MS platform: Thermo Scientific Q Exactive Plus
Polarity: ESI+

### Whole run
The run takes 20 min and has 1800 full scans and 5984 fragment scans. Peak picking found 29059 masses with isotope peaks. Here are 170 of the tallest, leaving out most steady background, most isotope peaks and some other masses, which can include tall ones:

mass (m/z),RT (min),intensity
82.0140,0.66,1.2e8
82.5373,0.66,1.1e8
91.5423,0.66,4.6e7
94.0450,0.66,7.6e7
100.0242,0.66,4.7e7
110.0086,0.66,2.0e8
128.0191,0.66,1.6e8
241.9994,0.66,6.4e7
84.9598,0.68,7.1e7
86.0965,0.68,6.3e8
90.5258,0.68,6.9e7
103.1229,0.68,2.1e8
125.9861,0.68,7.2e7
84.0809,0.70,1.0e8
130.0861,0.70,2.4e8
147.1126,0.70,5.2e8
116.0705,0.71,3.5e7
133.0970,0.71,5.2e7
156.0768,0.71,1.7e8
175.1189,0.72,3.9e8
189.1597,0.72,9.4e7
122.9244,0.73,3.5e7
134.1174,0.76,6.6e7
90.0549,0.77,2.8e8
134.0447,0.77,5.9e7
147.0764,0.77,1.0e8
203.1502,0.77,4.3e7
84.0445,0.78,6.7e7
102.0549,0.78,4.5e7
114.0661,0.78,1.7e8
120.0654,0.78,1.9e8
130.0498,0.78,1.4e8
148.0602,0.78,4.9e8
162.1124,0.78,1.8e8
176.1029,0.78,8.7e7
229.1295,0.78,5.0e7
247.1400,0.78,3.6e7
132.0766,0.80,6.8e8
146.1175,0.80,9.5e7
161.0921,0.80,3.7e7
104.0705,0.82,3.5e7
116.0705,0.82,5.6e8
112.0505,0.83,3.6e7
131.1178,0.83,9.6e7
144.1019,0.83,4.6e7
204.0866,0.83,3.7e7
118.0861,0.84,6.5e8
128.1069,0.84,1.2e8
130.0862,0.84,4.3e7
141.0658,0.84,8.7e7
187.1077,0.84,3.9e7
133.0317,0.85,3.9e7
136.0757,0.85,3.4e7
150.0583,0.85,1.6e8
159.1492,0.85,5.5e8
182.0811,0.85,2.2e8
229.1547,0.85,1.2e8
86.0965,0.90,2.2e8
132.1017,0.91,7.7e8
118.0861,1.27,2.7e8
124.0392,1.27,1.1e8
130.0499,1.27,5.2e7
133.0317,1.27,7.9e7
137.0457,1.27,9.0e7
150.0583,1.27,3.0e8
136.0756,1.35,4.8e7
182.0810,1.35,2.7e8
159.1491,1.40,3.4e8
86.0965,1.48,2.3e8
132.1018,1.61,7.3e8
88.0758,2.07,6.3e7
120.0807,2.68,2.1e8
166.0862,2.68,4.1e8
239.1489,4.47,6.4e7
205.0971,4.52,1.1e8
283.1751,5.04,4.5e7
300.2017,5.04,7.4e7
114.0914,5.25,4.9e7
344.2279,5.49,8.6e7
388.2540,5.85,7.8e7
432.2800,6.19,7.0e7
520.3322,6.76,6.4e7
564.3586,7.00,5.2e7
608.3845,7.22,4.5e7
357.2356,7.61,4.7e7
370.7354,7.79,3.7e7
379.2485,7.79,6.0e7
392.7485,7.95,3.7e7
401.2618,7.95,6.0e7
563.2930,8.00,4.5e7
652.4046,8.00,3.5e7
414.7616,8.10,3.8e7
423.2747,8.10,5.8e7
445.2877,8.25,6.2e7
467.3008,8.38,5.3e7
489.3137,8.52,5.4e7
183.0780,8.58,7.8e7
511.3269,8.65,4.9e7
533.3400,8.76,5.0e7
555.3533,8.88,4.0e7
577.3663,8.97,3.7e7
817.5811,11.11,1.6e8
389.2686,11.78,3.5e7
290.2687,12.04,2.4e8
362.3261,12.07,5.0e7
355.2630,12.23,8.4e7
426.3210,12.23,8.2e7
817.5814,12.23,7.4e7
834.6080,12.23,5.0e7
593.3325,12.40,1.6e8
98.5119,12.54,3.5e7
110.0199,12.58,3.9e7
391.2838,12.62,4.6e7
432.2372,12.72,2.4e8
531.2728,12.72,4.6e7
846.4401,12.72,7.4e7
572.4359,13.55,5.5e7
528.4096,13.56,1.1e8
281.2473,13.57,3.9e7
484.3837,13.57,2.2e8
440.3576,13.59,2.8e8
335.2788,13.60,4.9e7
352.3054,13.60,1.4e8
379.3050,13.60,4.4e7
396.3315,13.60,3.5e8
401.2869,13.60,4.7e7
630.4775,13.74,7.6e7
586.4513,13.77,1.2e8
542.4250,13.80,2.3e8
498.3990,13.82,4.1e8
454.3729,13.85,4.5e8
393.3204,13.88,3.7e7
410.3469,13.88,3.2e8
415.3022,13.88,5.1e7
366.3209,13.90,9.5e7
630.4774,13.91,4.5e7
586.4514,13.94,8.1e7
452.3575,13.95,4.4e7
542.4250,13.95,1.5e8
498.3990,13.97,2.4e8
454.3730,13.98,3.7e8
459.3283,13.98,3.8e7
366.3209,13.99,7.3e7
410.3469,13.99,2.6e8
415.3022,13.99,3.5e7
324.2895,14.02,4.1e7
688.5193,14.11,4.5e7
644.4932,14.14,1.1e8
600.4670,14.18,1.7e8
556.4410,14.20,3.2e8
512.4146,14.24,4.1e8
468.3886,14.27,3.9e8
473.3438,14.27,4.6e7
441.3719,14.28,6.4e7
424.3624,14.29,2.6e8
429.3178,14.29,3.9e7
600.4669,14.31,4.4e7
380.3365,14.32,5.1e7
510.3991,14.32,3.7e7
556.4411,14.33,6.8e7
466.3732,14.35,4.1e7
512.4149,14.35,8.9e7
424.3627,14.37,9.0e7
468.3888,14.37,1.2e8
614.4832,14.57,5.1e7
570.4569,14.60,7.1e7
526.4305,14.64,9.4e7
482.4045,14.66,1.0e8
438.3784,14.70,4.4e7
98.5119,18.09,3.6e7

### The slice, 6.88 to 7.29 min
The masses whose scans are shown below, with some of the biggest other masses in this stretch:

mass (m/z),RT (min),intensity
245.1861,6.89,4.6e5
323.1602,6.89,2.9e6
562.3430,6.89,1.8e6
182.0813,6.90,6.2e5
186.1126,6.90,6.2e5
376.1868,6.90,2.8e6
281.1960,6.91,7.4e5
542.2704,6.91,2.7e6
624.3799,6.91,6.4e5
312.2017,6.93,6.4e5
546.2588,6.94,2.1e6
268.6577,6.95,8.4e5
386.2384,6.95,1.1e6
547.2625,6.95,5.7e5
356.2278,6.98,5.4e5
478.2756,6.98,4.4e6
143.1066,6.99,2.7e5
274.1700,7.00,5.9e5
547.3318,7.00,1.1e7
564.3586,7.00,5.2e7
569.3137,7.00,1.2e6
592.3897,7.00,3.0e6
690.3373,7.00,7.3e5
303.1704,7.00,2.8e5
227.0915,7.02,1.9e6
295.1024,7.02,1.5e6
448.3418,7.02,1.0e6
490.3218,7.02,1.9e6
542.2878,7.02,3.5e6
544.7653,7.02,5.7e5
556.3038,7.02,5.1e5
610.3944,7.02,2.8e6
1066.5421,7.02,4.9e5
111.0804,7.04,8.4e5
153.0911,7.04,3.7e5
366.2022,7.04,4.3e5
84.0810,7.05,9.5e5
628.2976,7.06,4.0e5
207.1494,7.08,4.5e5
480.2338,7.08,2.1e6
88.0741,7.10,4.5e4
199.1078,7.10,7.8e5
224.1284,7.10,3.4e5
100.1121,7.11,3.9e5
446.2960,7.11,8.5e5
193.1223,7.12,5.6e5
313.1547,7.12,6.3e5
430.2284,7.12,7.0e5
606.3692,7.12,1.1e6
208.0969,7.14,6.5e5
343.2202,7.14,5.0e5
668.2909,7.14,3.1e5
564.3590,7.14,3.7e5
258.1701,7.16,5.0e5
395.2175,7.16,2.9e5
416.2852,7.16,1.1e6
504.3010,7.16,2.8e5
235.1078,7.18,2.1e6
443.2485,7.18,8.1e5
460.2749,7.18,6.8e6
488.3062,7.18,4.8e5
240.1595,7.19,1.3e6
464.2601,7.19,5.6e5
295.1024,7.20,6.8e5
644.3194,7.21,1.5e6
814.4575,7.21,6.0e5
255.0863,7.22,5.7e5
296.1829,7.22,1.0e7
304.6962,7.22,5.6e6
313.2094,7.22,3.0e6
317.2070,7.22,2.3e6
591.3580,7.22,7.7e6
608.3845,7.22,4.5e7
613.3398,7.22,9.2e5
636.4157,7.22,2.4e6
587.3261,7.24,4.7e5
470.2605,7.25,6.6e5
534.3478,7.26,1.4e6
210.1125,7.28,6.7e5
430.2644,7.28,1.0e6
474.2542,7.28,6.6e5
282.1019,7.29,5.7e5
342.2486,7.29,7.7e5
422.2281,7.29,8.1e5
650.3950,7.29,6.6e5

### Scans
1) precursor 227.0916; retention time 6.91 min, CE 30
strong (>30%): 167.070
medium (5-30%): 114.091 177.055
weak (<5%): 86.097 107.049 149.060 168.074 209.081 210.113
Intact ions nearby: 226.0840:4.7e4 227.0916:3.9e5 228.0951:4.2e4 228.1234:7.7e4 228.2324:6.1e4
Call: C11H15O5+; most likely C11H14O5 as [M+H]+. No structure assigned. (p = 0.95).
Peak formulas, by exact mass:
209.081 C11H13O4+
177.055 C10H9O3+
167.070 C9H11O3+
149.060 C9H9O2+

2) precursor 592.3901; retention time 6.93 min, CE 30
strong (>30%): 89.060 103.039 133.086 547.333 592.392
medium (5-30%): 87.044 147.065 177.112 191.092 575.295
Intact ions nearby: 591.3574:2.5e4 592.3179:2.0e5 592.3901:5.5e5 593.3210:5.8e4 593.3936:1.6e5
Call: C26H58NO13+; most likely C26H54O13 as [M+NH4]+. No structure assigned. (p = 0.90). Likely class: Organooxygen compounds.
Peak formulas, by exact mass:
592.392 precursor
547.333 C24H51O13+
191.092 C8H15O5+
177.112 C8H17O4+
147.065 C6H11O4+
103.039 C4H7O3+
89.060 C4H9O2+
87.044 C4H7O2+

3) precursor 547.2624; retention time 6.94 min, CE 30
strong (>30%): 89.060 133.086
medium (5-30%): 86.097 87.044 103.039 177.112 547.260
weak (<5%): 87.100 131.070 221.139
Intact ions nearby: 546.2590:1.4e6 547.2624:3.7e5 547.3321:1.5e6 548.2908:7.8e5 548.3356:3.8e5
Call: By mass alone: 103.039 C4H7O3+, 89.060 C4H9O2+, 87.044 C4H7O2+, 86.097 C5H12N+. Often a marker: 89.060 (polyethylene glycol unit), 86.097 (leucine or isoleucine immonium); isomers are possible. Tentative formulas, best first: C28H39N2O9+, score 0.14. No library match. The spectrum may be mixed.

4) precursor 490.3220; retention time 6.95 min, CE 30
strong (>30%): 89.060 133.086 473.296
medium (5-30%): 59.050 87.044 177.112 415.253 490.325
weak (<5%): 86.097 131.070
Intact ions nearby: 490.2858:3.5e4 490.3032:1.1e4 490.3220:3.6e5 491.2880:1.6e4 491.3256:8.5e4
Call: C21H48NO11+; most likely C21H44O11 as [M+NH4]+. No structure assigned. (p = 0.94). Likely class: Organooxygen compounds.
Peak formulas, by exact mass:
490.325 precursor
473.296 C21H45O11+
415.253 C18H39O10+
177.112 C8H17O4+
89.060 C4H9O2+
87.044 C4H7O2+
59.050 C3H7O+

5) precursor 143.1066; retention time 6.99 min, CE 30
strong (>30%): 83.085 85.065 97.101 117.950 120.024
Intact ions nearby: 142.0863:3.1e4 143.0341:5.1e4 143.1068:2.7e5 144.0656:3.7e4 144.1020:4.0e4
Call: The ion is C8H15O2+. (p = 0.99).
Ranked candidates for C8H14O2 [M+H]+:
6-Methylheptan-2,4-dione, CC(=O)CC(=O)CC(C)C: 0.47
none of these: 0.53
Peak formulas, by exact mass:
97.101 C7H13+
85.065 C5H9O+
83.085 C6H11+

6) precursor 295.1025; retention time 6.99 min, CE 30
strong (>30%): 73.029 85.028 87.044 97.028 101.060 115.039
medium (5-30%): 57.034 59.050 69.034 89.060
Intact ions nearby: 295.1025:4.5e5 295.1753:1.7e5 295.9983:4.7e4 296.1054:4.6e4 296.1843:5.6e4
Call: The ion is C11H19O9+. (p = 1.00).
Peak formulas, by exact mass:
115.039 C5H7O3+
101.060 C5H9O2+
97.028 C5H5O2+
89.060 C4H9O2+
87.044 C4H7O2+
85.028 C4H5O2+
73.029 C3H5O2+
69.034 C4H5O+
59.050 C3H7O+
57.034 C3H5O+

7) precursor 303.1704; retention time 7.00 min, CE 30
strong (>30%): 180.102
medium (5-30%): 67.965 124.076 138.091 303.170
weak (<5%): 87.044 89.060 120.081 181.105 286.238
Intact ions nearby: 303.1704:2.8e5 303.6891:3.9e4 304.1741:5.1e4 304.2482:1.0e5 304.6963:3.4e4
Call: Tentative composition C17H23N2O3+. (p = 0.53).
Peak formulas, by exact mass:
303.170 precursor
180.102 C10H14NO2+
138.091 C8H12NO+
124.076 C7H10NO+

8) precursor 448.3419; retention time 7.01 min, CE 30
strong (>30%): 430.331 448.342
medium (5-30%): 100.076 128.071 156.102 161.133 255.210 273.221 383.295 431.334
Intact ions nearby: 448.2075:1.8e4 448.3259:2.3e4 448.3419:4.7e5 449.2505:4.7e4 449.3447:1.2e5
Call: The ion is C27H46NO4+. (p = 1.00). Likely class: Steroids and steroid derivatives.
Peak formulas, by exact mass:
448.342 precursor
430.331 C27H44NO3+
383.295 C26H39O2+
273.221 C19H29O+
255.210 C19H27+
161.133 C12H17+
156.102 C8H14NO2+
128.071 C6H10NO2+
100.076 C5H10NO+

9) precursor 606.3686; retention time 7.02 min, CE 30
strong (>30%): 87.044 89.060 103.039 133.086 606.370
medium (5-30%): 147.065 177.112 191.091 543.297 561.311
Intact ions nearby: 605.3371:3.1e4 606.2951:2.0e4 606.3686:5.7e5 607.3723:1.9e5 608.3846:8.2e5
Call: C26H56NO14+; most likely C26H52O14 as [M+NH4]+. No structure assigned. (p = 0.97).
Ranked candidates for C26H52O14 [M+NH4]+:
CCOC(=O)COCCOCCOCCOCCOCCOCCOCCOCCOCCOCCOCCO (in silico): 0.11
COC(=O)CCOCCOCCOCCOCCOCCOCCOCCOCCOCCOCCOCCO: 0.06
none of these: 0.83
Peak formulas, by exact mass:
606.370 precursor
561.311 C24H49O14+
191.091 C8H15O5+
177.112 C8H17O4+
147.065 C6H11O4+
103.039 C4H7O3+
89.060 C4H9O2+
87.044 C4H7O2+

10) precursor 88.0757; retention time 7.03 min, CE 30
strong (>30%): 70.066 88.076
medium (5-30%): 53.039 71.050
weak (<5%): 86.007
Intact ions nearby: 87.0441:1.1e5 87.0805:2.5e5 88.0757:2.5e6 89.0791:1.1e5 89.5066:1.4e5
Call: C4H10NO+; most likely C4H9NO as [M+H]+. No structure assigned. (p = 0.96).
Ranked candidates for C4H9NO [M+H]+:
3-iminobutan-2-ol, CC(=N)C(C)O: 0.13
4-iminobutan-2-ol, CC(O)CC=N: 0.08
4-iminobutan-1-ol, N=CCCCO: 0.05
none of these: 0.74
Peak formulas, by exact mass:
88.076 precursor
71.050 C4H7O+
70.066 C4H8N+
53.039 C4H5+

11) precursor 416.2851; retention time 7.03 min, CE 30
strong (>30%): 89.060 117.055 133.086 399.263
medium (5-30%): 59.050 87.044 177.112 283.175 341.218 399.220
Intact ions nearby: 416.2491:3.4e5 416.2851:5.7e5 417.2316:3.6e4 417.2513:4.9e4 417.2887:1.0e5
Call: C18H42NO9+; most likely C18H38O9 as [M+NH4]+. No structure assigned. (p = 0.95). Likely class: Organooxygen compounds.
Ranked candidates for C18H38O9 [M+NH4]+:
CC(O)COC(C)COCCOCCOCCOCCOCCOCCO (in silico): 0.13
COCCOCCOCCOCCOCCOCCOCCOCCCO: 0.05
COCCOCCOCCOCCOCCOCCOCCOCCOC: 0.05
CC(CO)OCC(C)OCCOCCOCCOCCOCCOCCO (in silico): 0.03
none of these: 0.74
Peak formulas, by exact mass:
341.218 C15H33O8+
283.175 C12H27O7+
177.112 C8H17O4+
117.055 C5H9O3+
89.060 C4H9O2+
87.044 C4H7O2+
59.050 C3H7O+

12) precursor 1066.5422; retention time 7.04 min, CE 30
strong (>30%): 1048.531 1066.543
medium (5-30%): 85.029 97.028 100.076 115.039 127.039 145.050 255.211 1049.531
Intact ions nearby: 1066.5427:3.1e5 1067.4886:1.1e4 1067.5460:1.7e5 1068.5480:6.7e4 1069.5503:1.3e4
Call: C50H84NO23+; most likely C50H83NO23 as [M+H]+. No structure assigned. (p = 0.94). Likely class: Steroids and steroid derivatives.
Ranked candidates for C50H83NO23 [M+H]+:
CC1CNC2C(C)C3C(CC4C5CCC6CC(OC7OC(CO)C(OC8OC(CO)C(O)C(OC9OCC(O)C(O)C9O)C8OC8OC(CO)C(O)C(O)C8O)C(O)C7O)CCC6(C)C5CCC43C)OC2(O)C1O: 0.21
CC1C2C(CC3C4CCC5CC(OC6OC(CO)C(OC7OC(CO)C(O)C(OC8OCC(O)C(O)C8O)C7OC7OC(CO)C(O)C(O)C7O)C(O)C6O)CCC5(C)C4CCC32C)OC12NCC(CO)CC2O (in silico): 0.03
none of these: 0.76
Peak formulas, by exact mass:
1066.543 precursor
1048.531 C50H82NO22+
255.211 C19H27+
145.050 C6H9O4+
127.039 C6H7O3+
115.039 C5H7O3+
100.076 C5H10NO+
97.028 C5H5O2+
85.029 C4H5O2+

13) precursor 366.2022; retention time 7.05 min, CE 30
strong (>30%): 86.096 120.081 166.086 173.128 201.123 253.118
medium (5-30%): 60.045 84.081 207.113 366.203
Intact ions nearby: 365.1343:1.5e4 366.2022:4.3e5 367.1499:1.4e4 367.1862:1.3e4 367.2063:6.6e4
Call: C18H28N3O5+; most likely C18H27N3O5 as [M+H]+. No structure assigned. (p = 0.97). Likely class: Polypeptides.
Ranked candidates for C18H27N3O5 [M+H]+:
Ile-Ser-Phe, CCC(C)C(N)C(=O)NC(CO)C(=O)NC(Cc1ccccc1)C(=O)O: 0.50
Leu-Ser-Phe, CC(C)CC(N)C(=O)NC(CO)C(=O)NC(Cc1ccccc1)C(=O)O: 0.12
none of these: 0.38
Peak formulas, by exact mass:
366.203 precursor
253.118 C12H17N2O4+
207.113 C11H15N2O2+
201.123 C9H17N2O3+
173.128 C8H17N2O2+
166.086 C9H12NO2+
120.081 C8H10N+
86.096 C5H12N+
84.081 C5H10N+
60.045 C2H6NO+

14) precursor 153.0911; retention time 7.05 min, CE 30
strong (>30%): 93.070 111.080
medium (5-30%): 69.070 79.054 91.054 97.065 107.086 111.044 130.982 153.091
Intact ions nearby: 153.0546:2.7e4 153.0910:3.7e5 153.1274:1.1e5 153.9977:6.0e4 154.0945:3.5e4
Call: The ion is C9H13O2+. (p = 1.00).
Peak formulas, by exact mass:
153.091 precursor
111.080 C7H11O+
111.044 C6H7O2+
107.086 C8H11+
97.065 C6H9O+
93.070 C7H9+
91.054 C7H7+
79.054 C6H7+
69.070 C5H9+

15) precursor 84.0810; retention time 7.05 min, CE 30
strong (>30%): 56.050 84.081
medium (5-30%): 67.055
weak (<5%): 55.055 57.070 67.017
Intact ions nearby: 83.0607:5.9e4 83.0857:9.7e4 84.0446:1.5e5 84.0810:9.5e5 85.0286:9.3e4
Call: The ion is C5H10N+. May be an in-source fragment. (p = 1.00).
Peak formulas, by exact mass:
84.081 precursor
67.055 C5H7+
57.070 C4H9+
56.050 C3H6N+
55.055 C4H7+

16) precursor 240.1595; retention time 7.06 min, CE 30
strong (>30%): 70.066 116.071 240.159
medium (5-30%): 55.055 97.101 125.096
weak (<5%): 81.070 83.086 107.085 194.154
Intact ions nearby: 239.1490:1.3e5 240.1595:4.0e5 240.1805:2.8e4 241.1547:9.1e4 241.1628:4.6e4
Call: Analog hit: 3-hydroxylauroyl proline | CCCCCCCCCC(O)CC(=O)N1CCCC1C(=O)O | [M+H-H2O]+ | delta -56.0626 | -C4H8. 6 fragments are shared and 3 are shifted. Ion formula C13H22NO3+. Treat the relationship as a lead only.
Peak formulas, by exact mass:
240.159 precursor
194.154 C12H20NO+
125.096 C8H13O+
116.071 C5H10NO2+
107.085 C8H11+
97.101 C7H13+
83.086 C6H11+
81.070 C6H9+
70.066 C4H8N+
55.055 C4H7+

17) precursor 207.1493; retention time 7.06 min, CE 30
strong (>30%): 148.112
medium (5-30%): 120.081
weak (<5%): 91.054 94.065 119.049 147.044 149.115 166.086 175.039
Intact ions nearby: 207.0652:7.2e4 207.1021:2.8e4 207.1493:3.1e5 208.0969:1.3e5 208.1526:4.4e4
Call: The ion is C12H19N2O+. (p = 0.98).
Peak formulas, by exact mass:
148.112 C10H14N+
120.081 C8H10N+

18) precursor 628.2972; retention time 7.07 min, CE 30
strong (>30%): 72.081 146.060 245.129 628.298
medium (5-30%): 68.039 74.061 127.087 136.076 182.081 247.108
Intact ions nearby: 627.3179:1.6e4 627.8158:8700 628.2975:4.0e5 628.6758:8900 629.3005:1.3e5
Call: By mass alone: 136.076 C8H10NO+, 127.087 C6H11N2O+, 74.061 C3H8NO+, 72.081 C4H10N+. Often a marker: 136.076 (tyrosine immonium); isomers are possible. Tentative formulas, best first: C34H43N3NaO7+, score 0.26. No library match.

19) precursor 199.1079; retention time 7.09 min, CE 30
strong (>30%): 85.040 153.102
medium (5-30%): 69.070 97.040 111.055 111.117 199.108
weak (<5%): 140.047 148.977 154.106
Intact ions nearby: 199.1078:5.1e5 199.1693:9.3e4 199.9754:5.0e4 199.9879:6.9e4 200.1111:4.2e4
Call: C9H15N2O3+; most likely C9H14N2O3 as [M+H]+. No structure assigned. (p = 0.95). Likely class: Carboxylic acids and derivatives.
Ranked candidates for C9H14N2O3 [M+H]+:
2-[(2-isocyanoacetyl)amino]-4-methylpentanoic acid, [C-]#[N+]CC(=O)NC(CC(C)C)C(=O)O: 0.25
4-methyl-2-(2-oxo-1H-imidazol-3-yl)pentanoic acid, CC(C)CC(C(=O)O)n1cc[nH]c1=O: 0.07
none of these: 0.68
Peak formulas, by exact mass:
199.108 precursor
153.102 C8H13N2O+
111.117 C8H15+
111.055 C5H7N2O+
97.040 C4H5N2O+
85.040 C3H5N2O+
69.070 C5H9+

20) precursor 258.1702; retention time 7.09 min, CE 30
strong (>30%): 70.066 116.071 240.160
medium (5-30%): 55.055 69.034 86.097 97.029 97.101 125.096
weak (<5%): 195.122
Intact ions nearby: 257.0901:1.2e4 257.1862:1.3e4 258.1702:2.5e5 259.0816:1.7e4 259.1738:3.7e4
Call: C13H24NO4+; most likely C13H23NO4 as [M+H]+. No structure assigned. (p = 0.78). Likely class: Carboxylic acids and derivatives.
Ranked candidates for C13H23NO4 [M+H]+:
CCCCCC(O)CC(=O)N1CCCC1C(=O)O (in silico): 0.15
none of these: 0.85
Peak formulas, by exact mass:
240.160 C13H22NO3+
125.096 C8H13O+
116.071 C5H10NO2+
97.101 C7H13+
97.029 C5H5O2+
86.097 C5H12N+
70.066 C4H8N+
69.034 C4H5O+
55.055 C4H7+

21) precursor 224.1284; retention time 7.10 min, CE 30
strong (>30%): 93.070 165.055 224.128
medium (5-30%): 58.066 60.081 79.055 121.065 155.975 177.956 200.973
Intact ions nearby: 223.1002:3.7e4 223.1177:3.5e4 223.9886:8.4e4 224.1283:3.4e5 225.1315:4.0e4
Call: The ion is C12H18NO3+. (p = 1.00).
Peak formulas, by exact mass:
224.128 precursor
165.055 C9H9O3+
121.065 C8H9O+
93.070 C7H9+
79.055 C6H7+
60.081 C3H10N+
58.066 C3H8N+

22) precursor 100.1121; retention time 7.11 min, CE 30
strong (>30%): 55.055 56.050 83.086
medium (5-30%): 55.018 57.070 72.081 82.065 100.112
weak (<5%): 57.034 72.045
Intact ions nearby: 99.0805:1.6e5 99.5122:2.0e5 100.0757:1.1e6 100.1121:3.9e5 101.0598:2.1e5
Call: C6H14N+; most likely C6H13N as [M+H]+. No structure assigned. (p = 0.98).
Ranked candidates for C6H13N [M+H]+:
Cyclohexylamine, NC1CCCCC1: 0.44
none of these: 0.56
Peak formulas, by exact mass:
100.112 precursor
83.086 C6H11+
72.081 C4H10N+
57.070 C4H9+
56.050 C3H6N+
55.055 C4H7+

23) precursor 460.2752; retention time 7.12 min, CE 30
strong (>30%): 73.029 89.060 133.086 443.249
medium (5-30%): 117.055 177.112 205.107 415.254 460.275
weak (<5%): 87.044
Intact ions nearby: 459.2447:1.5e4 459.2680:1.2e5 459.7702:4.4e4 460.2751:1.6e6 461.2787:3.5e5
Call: C19H42NO11+; most likely C19H38O11 as [M+NH4]+. No structure assigned. (p = 0.95). Likely class: Carboxylic acids and derivatives.
Ranked candidates for C19H38O11 [M+NH4]+:
O=COCCOCCOCCOCCOCCOCCOCCOCCOCCO (in silico): 0.21
none of these: 0.79
Peak formulas, by exact mass:
460.275 precursor
443.249 C19H39O11+
415.254 C18H39O10+
205.107 C9H17O5+
177.112 C8H17O4+
117.055 C5H9O3+
89.060 C4H9O2+
87.044 C4H7O2+
73.029 C3H5O2+

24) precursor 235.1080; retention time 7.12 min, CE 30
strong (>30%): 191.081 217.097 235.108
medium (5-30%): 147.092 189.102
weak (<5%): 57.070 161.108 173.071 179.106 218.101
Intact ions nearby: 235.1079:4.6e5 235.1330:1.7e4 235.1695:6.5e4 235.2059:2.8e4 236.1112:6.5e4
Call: The ion is C12H15N2O3+. (p = 1.00).
Peak formulas, by exact mass:
235.108 precursor
217.097 C12H13N2O2+
191.081 C10H11N2O2+
189.102 C11H13N2O+
179.106 C11H15O2+
173.071 C10H9N2O+
161.108 C10H13N2+
147.092 C9H11N2+

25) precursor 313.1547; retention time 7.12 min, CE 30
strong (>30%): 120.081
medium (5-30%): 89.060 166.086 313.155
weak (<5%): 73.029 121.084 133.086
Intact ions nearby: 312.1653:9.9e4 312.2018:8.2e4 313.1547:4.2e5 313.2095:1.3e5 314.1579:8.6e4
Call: Phe-Phe, NC(Cc1ccccc1)C(=O)NC(Cc1ccccc1)C(=O)O or a close isomer (C18H20N2O3, [M+H]+). (p = 0.95). Likely class: Carboxylic acids and derivatives.
Peak formulas, by exact mass:
313.155 precursor
166.086 C9H12NO2+
120.081 C8H10N+

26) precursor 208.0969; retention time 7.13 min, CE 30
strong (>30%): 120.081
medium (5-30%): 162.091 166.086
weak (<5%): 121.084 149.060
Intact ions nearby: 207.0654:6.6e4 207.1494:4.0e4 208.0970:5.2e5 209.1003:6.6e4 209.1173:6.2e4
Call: Putatively N-acetylphenylalanine (C11H13NO3, [M+H]+): CC(=O)NC(Cc1ccccc1)C(=O)O Stereochemistry is not determined. Compound class: Carboxylic acids and derivatives.
Peak formulas, by exact mass:
166.086 C9H12NO2+
162.091 C10H12NO+
149.060 C9H9O2+ from *C(Cc1ccccc1)C(=O)O
120.081 C8H10N+ phenylalanine immonium

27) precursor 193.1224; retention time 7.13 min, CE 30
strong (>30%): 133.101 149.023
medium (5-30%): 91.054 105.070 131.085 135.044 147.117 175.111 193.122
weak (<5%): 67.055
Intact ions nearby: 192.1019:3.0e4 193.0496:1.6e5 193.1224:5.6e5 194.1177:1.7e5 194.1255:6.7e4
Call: The ion is C12H17O2+. (p = 1.00).
Ranked candidates for C12H16O2 [M+H]+:
CC(=O)OC1CC2CC1C1CC=CC21: 0.10
C=C(C)C1C=CC2(C)OC(=O)CC2C1: 0.06
none of these: 0.84
Peak formulas, by exact mass:
193.122 precursor
175.111 C12H15O+
147.117 C11H15+
135.044 C8H7O2+
131.085 C10H11+
105.070 C8H9+
91.054 C7H7+
67.055 C5H7+

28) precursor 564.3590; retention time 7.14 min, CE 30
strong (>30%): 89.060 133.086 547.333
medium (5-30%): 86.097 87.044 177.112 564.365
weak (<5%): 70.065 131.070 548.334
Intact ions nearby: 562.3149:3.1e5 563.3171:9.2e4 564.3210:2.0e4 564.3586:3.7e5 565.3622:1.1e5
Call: The ion is C24H54NO13+. (p = 1.00). Likely class: Organooxygen compounds.
Peak formulas, by exact mass:
564.365 precursor
547.333 C24H51O13+
177.112 C8H17O4+
131.070 C6H11O3+
89.060 C4H9O2+
87.044 C4H7O2+

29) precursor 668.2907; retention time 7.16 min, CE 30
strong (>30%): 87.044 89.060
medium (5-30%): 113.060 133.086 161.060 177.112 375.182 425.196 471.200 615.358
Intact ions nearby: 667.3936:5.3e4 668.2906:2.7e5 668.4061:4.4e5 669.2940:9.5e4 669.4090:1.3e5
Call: Tentative composition C32H46NO14+. (p = 0.53) The spectrum may be mixed.
Peak formulas, by exact mass:
471.200 C26H31O8+
425.196 C25H29O6+
375.182 C21H27O6+
177.112 C8H17O4+
161.060 C10H9O2+
113.060 C6H9O2+
89.060 C4H9O2+
87.044 C4H7O2+

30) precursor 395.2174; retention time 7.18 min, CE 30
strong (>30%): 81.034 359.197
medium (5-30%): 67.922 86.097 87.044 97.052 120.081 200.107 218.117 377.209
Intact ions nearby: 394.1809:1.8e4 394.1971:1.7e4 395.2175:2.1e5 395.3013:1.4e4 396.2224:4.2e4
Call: Tentative composition C20H31N2O6+. (p = 0.53).
Peak formulas, by exact mass:
359.197 C20H27N2O4+
218.117 C13H16NO2+
200.107 C13H14NO+
120.081 C8H10N+
87.044 C4H7O2+
86.097 C5H12N+
81.034 C5H5O+

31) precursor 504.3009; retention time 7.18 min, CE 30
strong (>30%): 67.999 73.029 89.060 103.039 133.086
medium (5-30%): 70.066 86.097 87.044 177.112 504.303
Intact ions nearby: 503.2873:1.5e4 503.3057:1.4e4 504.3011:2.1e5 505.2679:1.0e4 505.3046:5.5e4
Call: The ion is C21H46NO12+. (p = 0.99). Likely class: Carboxylic acids and derivatives.
Peak formulas, by exact mass:
504.303 precursor
177.112 C8H17O4+
103.039 C4H7O3+
89.060 C4H9O2+
87.044 C4H7O2+
73.029 C3H5O2+

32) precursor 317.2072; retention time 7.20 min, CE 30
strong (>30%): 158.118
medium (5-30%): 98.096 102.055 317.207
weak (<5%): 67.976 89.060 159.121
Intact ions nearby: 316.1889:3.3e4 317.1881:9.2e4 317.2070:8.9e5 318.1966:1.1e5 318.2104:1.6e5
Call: C15H29N2O5+; most likely C15H28N2O5 as [M+H]+. No structure assigned. (p = 0.98). Likely class: Carboxylic acids and derivatives.
Peak formulas, by exact mass:
317.207 precursor
158.118 C8H16NO2+
102.055 C4H8NO2+
98.096 C6H12N+

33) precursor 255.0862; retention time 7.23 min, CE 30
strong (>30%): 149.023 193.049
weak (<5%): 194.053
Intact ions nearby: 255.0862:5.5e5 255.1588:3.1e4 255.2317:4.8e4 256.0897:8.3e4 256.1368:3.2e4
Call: C12H15O6+; most likely C12H14O6 as [M+H]+. No structure assigned. (p = 0.99). Likely class: Benzene and substituted derivatives.
Ranked candidates for C12H14O6 [M+H]+:
Bis(2-Hydroxyethyl) terephthalate, O=C(OCCO)c1ccc(C(=O)OCCO)cc1: 0.31
bis(2-hydroxyethyl) benzene-1,2-dicarboxylate, O=C(OCCO)c1ccccc1C(=O)OCCO: 0.16
none of these: 0.53
Peak formulas, by exact mass:
193.049 C10H9O4+
149.023 C8H5O3+

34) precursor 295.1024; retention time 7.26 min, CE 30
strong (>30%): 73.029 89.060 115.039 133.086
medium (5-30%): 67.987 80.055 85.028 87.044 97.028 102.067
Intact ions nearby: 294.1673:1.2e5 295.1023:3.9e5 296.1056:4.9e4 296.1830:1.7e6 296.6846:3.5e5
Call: Tentative composition C11H19O9+. (p = 0.84).
Ranked candidates for C11H20O10 [M+H-H2O]+:
Vicianose, OC1COC(OCC2OC(O)C(O)C(O)C2O)C(O)C1O: 0.07
OCC1OC(CO)(OC2OCC(O)C(O)C2O)C(O)C1O: 0.03
none of these: 0.90
Peak formulas, by exact mass:
115.039 C5H7O3+
97.028 C5H5O2+
89.060 C4H9O2+
87.044 C4H7O2+
85.028 C4H5O2+
73.029 C3H5O2+

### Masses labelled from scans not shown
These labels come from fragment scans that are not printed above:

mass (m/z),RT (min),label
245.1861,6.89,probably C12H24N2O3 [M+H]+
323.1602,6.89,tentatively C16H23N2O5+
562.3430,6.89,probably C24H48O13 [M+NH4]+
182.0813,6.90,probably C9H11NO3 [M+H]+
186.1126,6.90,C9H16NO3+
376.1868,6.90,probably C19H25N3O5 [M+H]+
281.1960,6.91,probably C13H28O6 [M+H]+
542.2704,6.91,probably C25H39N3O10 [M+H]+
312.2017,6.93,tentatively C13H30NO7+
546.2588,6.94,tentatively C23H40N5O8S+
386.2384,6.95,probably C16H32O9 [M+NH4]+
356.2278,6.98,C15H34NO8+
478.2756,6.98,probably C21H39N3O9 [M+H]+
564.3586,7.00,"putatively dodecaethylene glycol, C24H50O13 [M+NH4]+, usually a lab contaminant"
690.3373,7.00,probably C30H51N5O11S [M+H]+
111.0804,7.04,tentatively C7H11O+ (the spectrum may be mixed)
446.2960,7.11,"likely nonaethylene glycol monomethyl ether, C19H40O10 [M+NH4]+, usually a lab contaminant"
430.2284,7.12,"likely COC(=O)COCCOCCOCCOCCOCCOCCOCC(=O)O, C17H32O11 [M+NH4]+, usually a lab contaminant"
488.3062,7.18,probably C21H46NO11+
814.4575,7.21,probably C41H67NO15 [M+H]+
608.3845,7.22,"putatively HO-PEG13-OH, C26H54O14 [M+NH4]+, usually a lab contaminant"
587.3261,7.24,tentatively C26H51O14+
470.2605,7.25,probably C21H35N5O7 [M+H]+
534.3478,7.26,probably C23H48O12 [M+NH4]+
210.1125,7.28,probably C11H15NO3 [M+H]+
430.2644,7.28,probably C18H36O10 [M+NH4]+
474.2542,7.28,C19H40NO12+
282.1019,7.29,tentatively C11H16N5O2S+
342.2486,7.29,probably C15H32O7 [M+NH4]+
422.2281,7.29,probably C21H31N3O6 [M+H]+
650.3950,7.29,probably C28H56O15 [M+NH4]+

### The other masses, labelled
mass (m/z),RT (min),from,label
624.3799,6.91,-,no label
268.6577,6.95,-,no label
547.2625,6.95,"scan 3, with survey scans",probably an isotope peak of 546.2588
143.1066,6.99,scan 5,C8H15O2+
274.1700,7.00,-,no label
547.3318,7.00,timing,"probably [M+H]+ of the molecule that gives 564.3586 (putatively dodecaethylene glycol), usually a lab contaminant"
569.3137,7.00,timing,"probably [M+Na]+ of the molecule that gives 564.3586 (putatively dodecaethylene glycol), usually a lab contaminant"
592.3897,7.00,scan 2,"probably C26H54O13 [M+NH4]+, in a PEG-type series, so probably a contaminant"
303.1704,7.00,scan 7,tentatively C17H23N2O3+
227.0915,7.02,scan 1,probably C11H14O5 [M+H]+
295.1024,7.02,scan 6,C11H19O9+
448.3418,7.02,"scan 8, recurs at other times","C27H46NO4+ (perhaps background, or a peak's tail)"
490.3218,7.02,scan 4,probably C21H44O11 [M+NH4]+
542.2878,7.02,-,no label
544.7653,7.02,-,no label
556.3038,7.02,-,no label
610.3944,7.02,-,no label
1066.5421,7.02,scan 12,probably C50H83NO23 [M+H]+
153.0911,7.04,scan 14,C9H13O2+
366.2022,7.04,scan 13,probably C18H27N3O5 [M+H]+
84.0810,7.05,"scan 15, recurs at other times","C5H10N+ (perhaps background, or a peak's tail)"
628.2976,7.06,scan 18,no label
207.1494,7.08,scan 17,C12H19N2O+
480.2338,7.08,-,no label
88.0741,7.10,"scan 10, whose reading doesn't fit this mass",no label
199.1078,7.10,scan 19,probably C9H14N2O3 [M+H]+
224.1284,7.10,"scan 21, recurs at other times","C12H18NO3+ (perhaps background, or a peak's tail)"
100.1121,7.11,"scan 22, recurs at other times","probably C6H13N [M+H]+ (perhaps background, or a peak's tail)"
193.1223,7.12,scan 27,C12H17O2+
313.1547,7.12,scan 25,"Phe-Phe or an isomer, C18H20N2O3 [M+H]+"
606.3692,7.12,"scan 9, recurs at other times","probably C26H52O14 [M+NH4]+ (perhaps background, or a peak's tail)"
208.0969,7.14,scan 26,"putatively N-acetylphenylalanine, C11H13NO3 [M+H]+"
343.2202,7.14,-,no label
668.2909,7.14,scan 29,tentatively C32H46NO14+ (the spectrum may be mixed)
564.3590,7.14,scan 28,C24H54NO13+
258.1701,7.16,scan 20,probably C13H23NO4 [M+H]+
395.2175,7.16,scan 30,tentatively C20H31N2O6+
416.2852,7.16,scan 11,probably C18H38O9 [M+NH4]+
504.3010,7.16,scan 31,C21H46NO12+
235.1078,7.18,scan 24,C12H15N2O3+
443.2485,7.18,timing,"probably [M+H]+ of the molecule that gives 460.2749 (C19H38O11), in a PEG-type series, so probably a contaminant"
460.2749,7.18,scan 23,"probably C19H38O11 [M+NH4]+, in a PEG-type series, so probably a contaminant"
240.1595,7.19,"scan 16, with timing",probably [M+H-H2O]+ of the molecule that gives 258.1701 (C13H23NO4)
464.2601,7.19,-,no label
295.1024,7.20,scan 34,tentatively C11H19O9+
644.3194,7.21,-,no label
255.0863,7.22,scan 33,probably C12H14O6 [M+H]+
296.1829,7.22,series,"likely an ethoxylated polymer, in a series with steps of C2H4O"
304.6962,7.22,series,"likely an ethoxylated polymer, in a series with steps of C2H4O"
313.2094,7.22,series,"likely an ethoxylated polymer, in a series with steps of C2H4O"
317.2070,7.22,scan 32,probably C15H28N2O5 [M+H]+
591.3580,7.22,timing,"probably [M+H]+ of the molecule that gives 608.3845 (putatively HO-PEG13-OH), usually a lab contaminant"
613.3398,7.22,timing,"probably [M+Na]+ of the molecule that gives 608.3845 (putatively HO-PEG13-OH), usually a lab contaminant"
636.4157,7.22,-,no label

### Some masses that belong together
- At 7.00 min, 3 masses probably come from one molecule, putatively dodecaethylene glycol (C24H50O13), usually a lab contaminant: 564.3586 [M+NH4]+, 547.3318 [M+H]+ and 569.3137 [M+Na]+.
- At 7.16 min, 2 masses probably come from one molecule, C13H23NO4: 258.1701 [M+H]+ and 240.1595 [M+H-H2O]+.
- At 7.18 min, 2 masses probably come from one molecule, C19H38O11, in a PEG-type series, so probably a contaminant: 460.2749 [M+NH4]+ and 443.2485 [M+H]+.
- At 7.22 min, 3 masses probably come from one molecule, putatively HO-PEG13-OH (C26H54O14), usually a lab contaminant: 608.3845 [M+NH4]+, 591.3580 [M+H]+ and 613.3398 [M+Na]+.